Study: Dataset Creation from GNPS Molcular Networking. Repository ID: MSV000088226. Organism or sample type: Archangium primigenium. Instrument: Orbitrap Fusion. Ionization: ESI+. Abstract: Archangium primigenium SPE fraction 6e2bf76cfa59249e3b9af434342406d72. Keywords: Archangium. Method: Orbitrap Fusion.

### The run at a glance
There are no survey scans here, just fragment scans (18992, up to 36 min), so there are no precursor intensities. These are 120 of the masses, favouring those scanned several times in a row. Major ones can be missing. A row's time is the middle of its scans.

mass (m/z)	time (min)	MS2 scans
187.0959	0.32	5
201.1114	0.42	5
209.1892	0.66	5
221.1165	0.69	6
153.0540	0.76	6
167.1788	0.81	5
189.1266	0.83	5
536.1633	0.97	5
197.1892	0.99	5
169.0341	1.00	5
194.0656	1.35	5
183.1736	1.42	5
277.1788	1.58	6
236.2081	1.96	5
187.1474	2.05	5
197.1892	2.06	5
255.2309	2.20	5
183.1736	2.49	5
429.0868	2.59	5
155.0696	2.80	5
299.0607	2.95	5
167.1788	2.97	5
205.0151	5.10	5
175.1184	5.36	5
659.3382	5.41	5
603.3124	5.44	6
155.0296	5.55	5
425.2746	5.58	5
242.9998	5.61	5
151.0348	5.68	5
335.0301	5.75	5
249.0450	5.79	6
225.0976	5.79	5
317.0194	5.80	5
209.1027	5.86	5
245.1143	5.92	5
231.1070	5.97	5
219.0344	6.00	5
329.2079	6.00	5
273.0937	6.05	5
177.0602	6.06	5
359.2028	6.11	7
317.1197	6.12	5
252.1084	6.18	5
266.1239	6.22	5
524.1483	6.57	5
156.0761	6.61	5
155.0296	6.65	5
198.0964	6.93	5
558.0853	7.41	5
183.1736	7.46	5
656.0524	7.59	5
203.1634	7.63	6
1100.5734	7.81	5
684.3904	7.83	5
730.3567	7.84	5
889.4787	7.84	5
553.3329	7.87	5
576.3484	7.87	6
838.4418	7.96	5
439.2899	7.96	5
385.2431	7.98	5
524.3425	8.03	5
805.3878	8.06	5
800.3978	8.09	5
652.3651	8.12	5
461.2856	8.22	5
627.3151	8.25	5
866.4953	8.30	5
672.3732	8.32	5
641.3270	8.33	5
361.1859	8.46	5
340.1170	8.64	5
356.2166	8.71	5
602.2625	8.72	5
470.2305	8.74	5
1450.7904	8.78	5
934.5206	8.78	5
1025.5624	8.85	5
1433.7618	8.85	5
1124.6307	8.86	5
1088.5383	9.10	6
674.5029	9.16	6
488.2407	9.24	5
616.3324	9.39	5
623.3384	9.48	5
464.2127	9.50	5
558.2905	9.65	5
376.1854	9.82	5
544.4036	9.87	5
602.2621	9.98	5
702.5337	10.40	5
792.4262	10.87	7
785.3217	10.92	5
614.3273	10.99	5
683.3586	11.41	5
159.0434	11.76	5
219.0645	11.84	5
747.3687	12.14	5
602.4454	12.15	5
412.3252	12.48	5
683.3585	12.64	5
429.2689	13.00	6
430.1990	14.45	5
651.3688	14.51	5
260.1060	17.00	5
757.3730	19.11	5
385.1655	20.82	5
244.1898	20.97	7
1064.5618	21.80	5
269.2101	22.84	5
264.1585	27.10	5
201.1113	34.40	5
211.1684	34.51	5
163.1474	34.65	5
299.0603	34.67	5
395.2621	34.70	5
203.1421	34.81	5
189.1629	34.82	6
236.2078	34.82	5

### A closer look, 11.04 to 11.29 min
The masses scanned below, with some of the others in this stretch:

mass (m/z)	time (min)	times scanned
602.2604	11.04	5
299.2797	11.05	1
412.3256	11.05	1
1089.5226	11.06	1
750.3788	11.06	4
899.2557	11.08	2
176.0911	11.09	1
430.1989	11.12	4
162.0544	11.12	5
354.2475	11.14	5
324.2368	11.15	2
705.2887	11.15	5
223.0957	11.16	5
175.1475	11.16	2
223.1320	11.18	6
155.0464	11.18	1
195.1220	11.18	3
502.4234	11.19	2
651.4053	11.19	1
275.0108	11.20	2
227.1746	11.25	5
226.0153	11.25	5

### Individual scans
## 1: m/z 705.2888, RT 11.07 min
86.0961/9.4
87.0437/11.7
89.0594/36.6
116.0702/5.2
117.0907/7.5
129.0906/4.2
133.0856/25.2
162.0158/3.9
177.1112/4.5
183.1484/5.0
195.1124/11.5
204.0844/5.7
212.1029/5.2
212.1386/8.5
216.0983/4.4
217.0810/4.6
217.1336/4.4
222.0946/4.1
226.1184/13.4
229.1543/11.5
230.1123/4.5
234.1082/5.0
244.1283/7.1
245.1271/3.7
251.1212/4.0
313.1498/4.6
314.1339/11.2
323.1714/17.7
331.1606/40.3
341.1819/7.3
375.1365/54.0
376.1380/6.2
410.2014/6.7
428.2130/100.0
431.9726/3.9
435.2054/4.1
Fragments with one fitting formula: 133.0856 C6H13O3+, 117.0907 C6H13O2+, 116.0702 C5H10NO2+, 89.0594 C4H9O2+, 87.0437 C4H7O2+, 86.0961 C5H12N+. Commonly read as 133.0856 (polyethylene glycol unit), 89.0594 (polyethylene glycol unit), though other structures fit. Formula: undetermined. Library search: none.

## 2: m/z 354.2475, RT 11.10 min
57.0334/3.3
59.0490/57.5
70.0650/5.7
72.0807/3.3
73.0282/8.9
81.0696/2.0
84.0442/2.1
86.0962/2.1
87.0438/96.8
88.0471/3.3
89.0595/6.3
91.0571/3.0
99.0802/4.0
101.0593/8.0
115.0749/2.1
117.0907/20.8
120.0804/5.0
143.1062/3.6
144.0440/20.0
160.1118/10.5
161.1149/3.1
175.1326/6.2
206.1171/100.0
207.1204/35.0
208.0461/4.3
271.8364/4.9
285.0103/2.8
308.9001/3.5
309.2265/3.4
Likely formula C16H32O7 ([M+NH4]+, ion C16H36NO7+).
Assigned peaks: 175.1326 C9H19O3+; 160.1118 C11H14N+; 117.0907 C6H13O2+; 101.0593 C5H9O2+; 89.0595 C4H9O2+; 87.0438 C4H7O2+; 73.0282 C3H5O2+; 59.0490 C3H7O+

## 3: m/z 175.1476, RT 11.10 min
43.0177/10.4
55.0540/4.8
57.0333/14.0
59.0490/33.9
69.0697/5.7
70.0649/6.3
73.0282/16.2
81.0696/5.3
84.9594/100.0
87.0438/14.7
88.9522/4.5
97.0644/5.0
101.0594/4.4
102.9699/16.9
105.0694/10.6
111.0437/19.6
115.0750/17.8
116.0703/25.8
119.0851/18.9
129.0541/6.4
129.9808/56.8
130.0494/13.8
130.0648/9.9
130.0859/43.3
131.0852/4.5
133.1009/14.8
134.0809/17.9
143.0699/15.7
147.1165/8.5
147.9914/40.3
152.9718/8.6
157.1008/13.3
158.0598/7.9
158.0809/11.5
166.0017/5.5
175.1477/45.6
Ion formula C13H19+; adduct and structure open. This ion alone may not settle the call. Much of the strong signal is not assigned to this ion.

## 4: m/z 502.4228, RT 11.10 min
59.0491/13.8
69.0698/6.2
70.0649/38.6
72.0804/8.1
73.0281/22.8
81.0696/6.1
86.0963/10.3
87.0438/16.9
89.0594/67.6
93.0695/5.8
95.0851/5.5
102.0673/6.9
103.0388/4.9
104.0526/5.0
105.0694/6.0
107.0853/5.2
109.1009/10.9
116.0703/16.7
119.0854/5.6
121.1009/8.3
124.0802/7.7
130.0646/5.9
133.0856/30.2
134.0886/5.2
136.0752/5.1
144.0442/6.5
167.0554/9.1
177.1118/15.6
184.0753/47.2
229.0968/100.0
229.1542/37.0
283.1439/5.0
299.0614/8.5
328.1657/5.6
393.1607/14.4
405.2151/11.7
Fragments with one fitting formula: 167.0554 C6H7N4O2+, 136.0752 C8H10NO+, 133.0856 C6H13O3+, 130.0646 C9H8N+, 121.1009 C9H13+, 119.0854 C9H11+, 116.0703 C5H10NO2+, 109.1009 C8H13+, 107.0853 C8H11+, 105.0694 C8H9+, 95.0851 C7H11+, 93.0695 C7H9+, 89.0594 C4H9O2+, 87.0438 C4H7O2+, 86.0963 C5H12N+, 81.0696 C6H9+, 73.0281 C3H5O2+, 72.0804 C4H10N+, 70.0649 C4H8N+, 69.0698 C5H9+, 59.0491 C3H7O+. Commonly read as 133.0856 (polyethylene glycol unit), 89.0594 (polyethylene glycol unit), 70.0649 (proline immonium), though other structures fit. Formula: undetermined. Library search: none.

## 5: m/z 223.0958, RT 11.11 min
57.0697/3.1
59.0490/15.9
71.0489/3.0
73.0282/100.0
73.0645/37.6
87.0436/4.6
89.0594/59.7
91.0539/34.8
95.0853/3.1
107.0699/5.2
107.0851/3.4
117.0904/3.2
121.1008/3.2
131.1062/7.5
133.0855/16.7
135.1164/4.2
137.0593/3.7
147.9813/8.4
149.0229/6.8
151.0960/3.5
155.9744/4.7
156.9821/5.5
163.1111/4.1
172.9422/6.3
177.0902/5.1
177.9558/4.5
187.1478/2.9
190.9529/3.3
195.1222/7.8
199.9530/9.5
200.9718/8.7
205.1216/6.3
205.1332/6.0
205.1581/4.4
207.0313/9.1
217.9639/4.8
Likely formula C12H14O4 ([M+H]+, ion C12H15O4+).
Assigned peaks: 177.0902 C11H13O2+; 149.0229 C8H5O3+; 135.1164 C10H15+; 107.0699 C4H11O3+; 91.0539 C7H7+; 89.0594 C4H9O2+; 87.0436 C4H7O2+; 73.0645 C4H9O+; 73.0282 C3H5O2+; 59.0490 C3H7O+

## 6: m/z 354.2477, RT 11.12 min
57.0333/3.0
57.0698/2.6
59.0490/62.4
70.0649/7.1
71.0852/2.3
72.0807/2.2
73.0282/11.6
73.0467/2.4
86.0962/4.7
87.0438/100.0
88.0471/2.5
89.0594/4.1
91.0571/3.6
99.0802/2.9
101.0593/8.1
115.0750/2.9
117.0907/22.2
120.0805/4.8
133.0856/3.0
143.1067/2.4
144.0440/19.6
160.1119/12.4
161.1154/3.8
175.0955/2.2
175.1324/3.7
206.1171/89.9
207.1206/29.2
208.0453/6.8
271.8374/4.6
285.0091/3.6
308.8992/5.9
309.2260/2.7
Likely formula C16H32O7 ([M+NH4]+, ion C16H36NO7+).
Assigned peaks: 160.1119 C11H14N+; 117.0907 C6H13O2+; 101.0593 C5H9O2+; 89.0594 C4H9O2+; 87.0438 C4H7O2+; 73.0282 C3H5O2+; 59.0490 C3H7O+

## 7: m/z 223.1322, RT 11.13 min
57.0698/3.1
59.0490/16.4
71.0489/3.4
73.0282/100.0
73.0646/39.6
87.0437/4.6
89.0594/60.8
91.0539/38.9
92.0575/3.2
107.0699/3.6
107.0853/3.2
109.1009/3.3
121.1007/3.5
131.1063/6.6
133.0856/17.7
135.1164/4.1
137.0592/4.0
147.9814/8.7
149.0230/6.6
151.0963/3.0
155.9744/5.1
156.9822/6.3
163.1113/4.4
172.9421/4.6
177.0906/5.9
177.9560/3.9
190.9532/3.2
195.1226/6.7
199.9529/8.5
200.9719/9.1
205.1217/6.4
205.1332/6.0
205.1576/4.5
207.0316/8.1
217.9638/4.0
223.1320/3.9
Likely formula C13H18O3 ([M+H]+, ion C13H19O3+).
Assigned peaks: 223.1320 C13H19O3+ (precursor); 205.1217 C13H17O2+; 177.0906 C11H13O2+; 163.1113 C11H15O+; 135.1164 C10H15+; 131.1063 C7H15O2+; 91.0539 C7H7+; 87.0437 C4H7O2+; 73.0646 C4H9O+; 73.0282 C3H5O2+; 59.0490 C3H7O+

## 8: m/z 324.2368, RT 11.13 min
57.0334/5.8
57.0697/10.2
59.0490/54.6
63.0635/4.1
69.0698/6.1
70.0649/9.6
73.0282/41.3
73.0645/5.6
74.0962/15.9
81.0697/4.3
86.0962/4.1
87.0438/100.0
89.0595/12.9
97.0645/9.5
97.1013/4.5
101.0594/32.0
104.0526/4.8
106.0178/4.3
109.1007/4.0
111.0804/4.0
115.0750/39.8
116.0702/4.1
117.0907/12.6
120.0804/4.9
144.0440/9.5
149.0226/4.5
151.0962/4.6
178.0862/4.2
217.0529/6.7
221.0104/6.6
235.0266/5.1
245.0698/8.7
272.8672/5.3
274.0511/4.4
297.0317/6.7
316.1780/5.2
Likely formula C15H30O6 ([M+NH4]+, ion C15H34NO6+).
Assigned peaks: 151.0962 C6H15O4+; 117.0907 C6H13O2+; 115.0750 C6H11O2+; 111.0804 C7H11O+; 109.1007 C8H13+; 101.0594 C5H9O2+; 97.1013 C7H13+; 97.0645 C6H9O+; 89.0595 C4H9O2+; 87.0438 C4H7O2+; 81.0697 C6H9+; 73.0645 C4H9O+; 73.0282 C3H5O2+; 69.0698 C5H9+; 59.0490 C3H7O+; 57.0697 C4H9+; 57.0334 C3H5O+

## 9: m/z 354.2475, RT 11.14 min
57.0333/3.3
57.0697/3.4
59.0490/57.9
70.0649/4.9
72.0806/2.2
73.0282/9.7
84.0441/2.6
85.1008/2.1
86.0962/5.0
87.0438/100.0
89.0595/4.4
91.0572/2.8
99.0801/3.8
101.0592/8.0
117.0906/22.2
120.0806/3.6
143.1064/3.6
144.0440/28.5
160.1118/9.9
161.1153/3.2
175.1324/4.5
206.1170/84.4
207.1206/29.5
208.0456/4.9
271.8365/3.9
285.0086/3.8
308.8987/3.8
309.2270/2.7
Likely formula C16H32O7 ([M+NH4]+, ion C16H36NO7+).
Assigned peaks: 175.1324 C9H19O3+; 160.1118 C11H14N+; 117.0906 C6H13O2+; 101.0592 C5H9O2+; 89.0595 C4H9O2+; 87.0438 C4H7O2+; 73.0282 C3H5O2+; 59.0490 C3H7O+

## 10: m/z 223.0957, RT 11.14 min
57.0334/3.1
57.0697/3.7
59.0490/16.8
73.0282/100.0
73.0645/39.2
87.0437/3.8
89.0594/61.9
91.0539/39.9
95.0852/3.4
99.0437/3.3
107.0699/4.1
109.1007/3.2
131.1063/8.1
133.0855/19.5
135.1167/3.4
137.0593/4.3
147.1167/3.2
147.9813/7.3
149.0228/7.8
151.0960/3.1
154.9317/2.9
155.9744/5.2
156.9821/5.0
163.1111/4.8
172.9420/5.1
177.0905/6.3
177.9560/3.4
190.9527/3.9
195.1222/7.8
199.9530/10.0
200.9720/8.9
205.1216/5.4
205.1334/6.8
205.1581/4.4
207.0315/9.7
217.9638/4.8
Likely formula C12H14O4 ([M+H]+, ion C12H15O4+).
Assigned peaks: 177.0905 C11H13O2+; 149.0228 C8H5O3+; 137.0593 C8H9O2+; 107.0699 C4H11O3+; 91.0539 C7H7+; 89.0594 C4H9O2+; 73.0645 C4H9O+; 73.0282 C3H5O2+; 59.0490 C3H7O+

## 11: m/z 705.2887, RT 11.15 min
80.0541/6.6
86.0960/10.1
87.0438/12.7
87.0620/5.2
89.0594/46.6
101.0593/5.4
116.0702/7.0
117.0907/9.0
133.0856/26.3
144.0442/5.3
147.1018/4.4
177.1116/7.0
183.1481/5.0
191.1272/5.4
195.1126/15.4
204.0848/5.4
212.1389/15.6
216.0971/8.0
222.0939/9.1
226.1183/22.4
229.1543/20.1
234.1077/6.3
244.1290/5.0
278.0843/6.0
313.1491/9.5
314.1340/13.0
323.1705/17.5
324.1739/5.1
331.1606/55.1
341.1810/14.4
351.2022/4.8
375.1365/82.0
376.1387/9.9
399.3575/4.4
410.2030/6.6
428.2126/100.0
Fragments with one fitting formula: 133.0856 C6H13O3+, 117.0907 C6H13O2+, 116.0702 C5H10NO2+, 101.0593 C5H9O2+, 89.0594 C4H9O2+, 87.0438 C4H7O2+, 86.0960 C5H12N+. Commonly read as 133.0856 (polyethylene glycol unit), 89.0594 (polyethylene glycol unit), though other structures fit. Formula: undetermined. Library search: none.

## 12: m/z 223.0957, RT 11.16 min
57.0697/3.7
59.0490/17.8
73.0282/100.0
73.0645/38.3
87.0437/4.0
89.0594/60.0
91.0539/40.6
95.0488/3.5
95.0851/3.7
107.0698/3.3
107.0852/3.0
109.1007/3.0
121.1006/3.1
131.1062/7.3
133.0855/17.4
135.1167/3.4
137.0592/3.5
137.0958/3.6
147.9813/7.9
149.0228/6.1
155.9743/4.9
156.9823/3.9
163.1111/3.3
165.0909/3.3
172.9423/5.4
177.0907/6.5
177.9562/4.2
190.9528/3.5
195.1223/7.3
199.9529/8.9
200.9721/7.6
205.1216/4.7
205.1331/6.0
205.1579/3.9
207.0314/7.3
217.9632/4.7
Likely formula C12H14O4 ([M+H]+, ion C12H15O4+).
Assigned peaks: 177.0907 C11H13O2+; 149.0228 C8H5O3+; 91.0539 C7H7+; 89.0594 C4H9O2+; 87.0437 C4H7O2+; 73.0645 C4H9O+; 73.0282 C3H5O2+; 59.0490 C3H7O+

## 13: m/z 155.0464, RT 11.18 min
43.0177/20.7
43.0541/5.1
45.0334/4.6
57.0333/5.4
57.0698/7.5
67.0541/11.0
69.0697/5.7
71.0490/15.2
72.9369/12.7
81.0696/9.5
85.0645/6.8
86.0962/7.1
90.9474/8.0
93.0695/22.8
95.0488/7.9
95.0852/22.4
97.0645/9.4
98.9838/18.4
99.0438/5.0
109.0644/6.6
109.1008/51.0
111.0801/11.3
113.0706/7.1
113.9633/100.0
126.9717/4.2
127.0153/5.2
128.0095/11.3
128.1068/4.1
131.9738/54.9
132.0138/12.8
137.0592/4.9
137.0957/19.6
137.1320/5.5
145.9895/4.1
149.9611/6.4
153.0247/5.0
Tentative composition C4H12O4P+. This spectrum alone may not be enough to confirm it. Much of the strong signal is not assigned to this ion.

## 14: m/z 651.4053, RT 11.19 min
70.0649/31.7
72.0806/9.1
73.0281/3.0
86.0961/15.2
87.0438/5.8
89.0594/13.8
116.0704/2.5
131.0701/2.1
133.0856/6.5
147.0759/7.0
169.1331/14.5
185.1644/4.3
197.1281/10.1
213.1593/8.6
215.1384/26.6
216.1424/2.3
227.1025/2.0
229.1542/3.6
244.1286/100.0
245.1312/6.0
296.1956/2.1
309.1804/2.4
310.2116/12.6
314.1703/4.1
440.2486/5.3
Tentative composition C32H55N6O8+.
Assigned peaks: 440.2486 C20H34N5O6+; 314.1703 C14H24N3O5+; 310.2116 C16H28N3O3+; 244.1286 C10H18N3O4+; 215.1384 C10H19N2O3+; 213.1593 C11H21N2O2+; 197.1281 C10H17N2O2+; 185.1644 C10H21N2O+; 169.1331 C9H17N2O+; 147.0759 C5H11N2O3+; 87.0438 C4H7O2+; 86.0961 C5H12N+; 72.0806 C4H10N+; 70.0649 C4H8N+

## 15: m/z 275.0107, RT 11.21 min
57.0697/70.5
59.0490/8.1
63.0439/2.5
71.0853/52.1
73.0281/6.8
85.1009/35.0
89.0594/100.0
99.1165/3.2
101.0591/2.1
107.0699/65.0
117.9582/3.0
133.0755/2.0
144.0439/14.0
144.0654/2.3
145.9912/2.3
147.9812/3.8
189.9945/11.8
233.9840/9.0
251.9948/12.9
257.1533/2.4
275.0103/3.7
Fragments with one fitting formula: 73.0281 C3H5O2+, 71.0853 C5H11+, 59.0490 C3H7O+, 57.0697 C4H9+. Formula: undetermined. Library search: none.

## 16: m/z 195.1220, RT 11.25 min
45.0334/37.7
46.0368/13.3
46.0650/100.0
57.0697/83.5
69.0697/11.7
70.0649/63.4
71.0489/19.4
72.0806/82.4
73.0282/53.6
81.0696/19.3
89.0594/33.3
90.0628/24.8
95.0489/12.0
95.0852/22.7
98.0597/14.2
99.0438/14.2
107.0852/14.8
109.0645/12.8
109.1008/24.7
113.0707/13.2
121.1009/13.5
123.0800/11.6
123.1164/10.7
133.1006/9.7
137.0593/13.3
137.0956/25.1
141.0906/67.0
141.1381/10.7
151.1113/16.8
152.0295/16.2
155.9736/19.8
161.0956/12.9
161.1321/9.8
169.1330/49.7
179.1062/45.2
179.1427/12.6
Precursor loses 3 H2O to 141.0906. Fragments with one fitting formula: 113.0707 C5H9N2O+, 98.0597 C5H8NO+, 89.0594 C4H9O2+, 72.0806 C4H10N+, 70.0649 C4H8N+, 69.0697 C5H9+, 57.0697 C4H9+, 46.0650 C2H8N+, 45.0334 C2H5O+. Commonly read as 89.0594 (polyethylene glycol unit), 70.0649 (proline immonium), though other structures fit. Formula: undetermined. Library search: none.

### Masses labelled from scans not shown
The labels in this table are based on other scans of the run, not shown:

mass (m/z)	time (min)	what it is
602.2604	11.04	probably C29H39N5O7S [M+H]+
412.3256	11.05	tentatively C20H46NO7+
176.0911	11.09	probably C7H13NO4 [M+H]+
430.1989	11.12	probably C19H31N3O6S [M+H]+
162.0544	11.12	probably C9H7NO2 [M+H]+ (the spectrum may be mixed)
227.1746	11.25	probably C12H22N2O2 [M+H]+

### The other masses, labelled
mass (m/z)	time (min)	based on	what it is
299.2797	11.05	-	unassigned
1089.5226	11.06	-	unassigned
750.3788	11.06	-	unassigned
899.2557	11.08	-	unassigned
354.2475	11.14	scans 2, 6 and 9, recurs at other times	probably C16H32O7 [M+NH4]+ (perhaps background, or a peak's tail)
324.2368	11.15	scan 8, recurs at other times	probably C15H30O6 [M+NH4]+ (perhaps background, or a peak's tail)
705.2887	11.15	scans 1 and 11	unassigned
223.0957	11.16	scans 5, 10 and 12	probably C12H14O4 [M+H]+
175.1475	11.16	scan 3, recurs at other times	probably C13H19+ (the spectrum may be mixed) (perhaps background, or a peak's tail)
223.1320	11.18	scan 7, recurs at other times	probably C13H18O3 [M+H]+ (perhaps background, or a peak's tail)
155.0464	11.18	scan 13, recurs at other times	tentatively C4H12O4P+ (the spectrum may be mixed) (perhaps background, or a peak's tail)
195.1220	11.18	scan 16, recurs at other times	unassigned (perhaps background, or a peak's tail)
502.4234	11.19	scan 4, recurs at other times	unassigned (perhaps background, or a peak's tail)
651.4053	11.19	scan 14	tentatively C32H55N6O8+
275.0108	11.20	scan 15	unassigned
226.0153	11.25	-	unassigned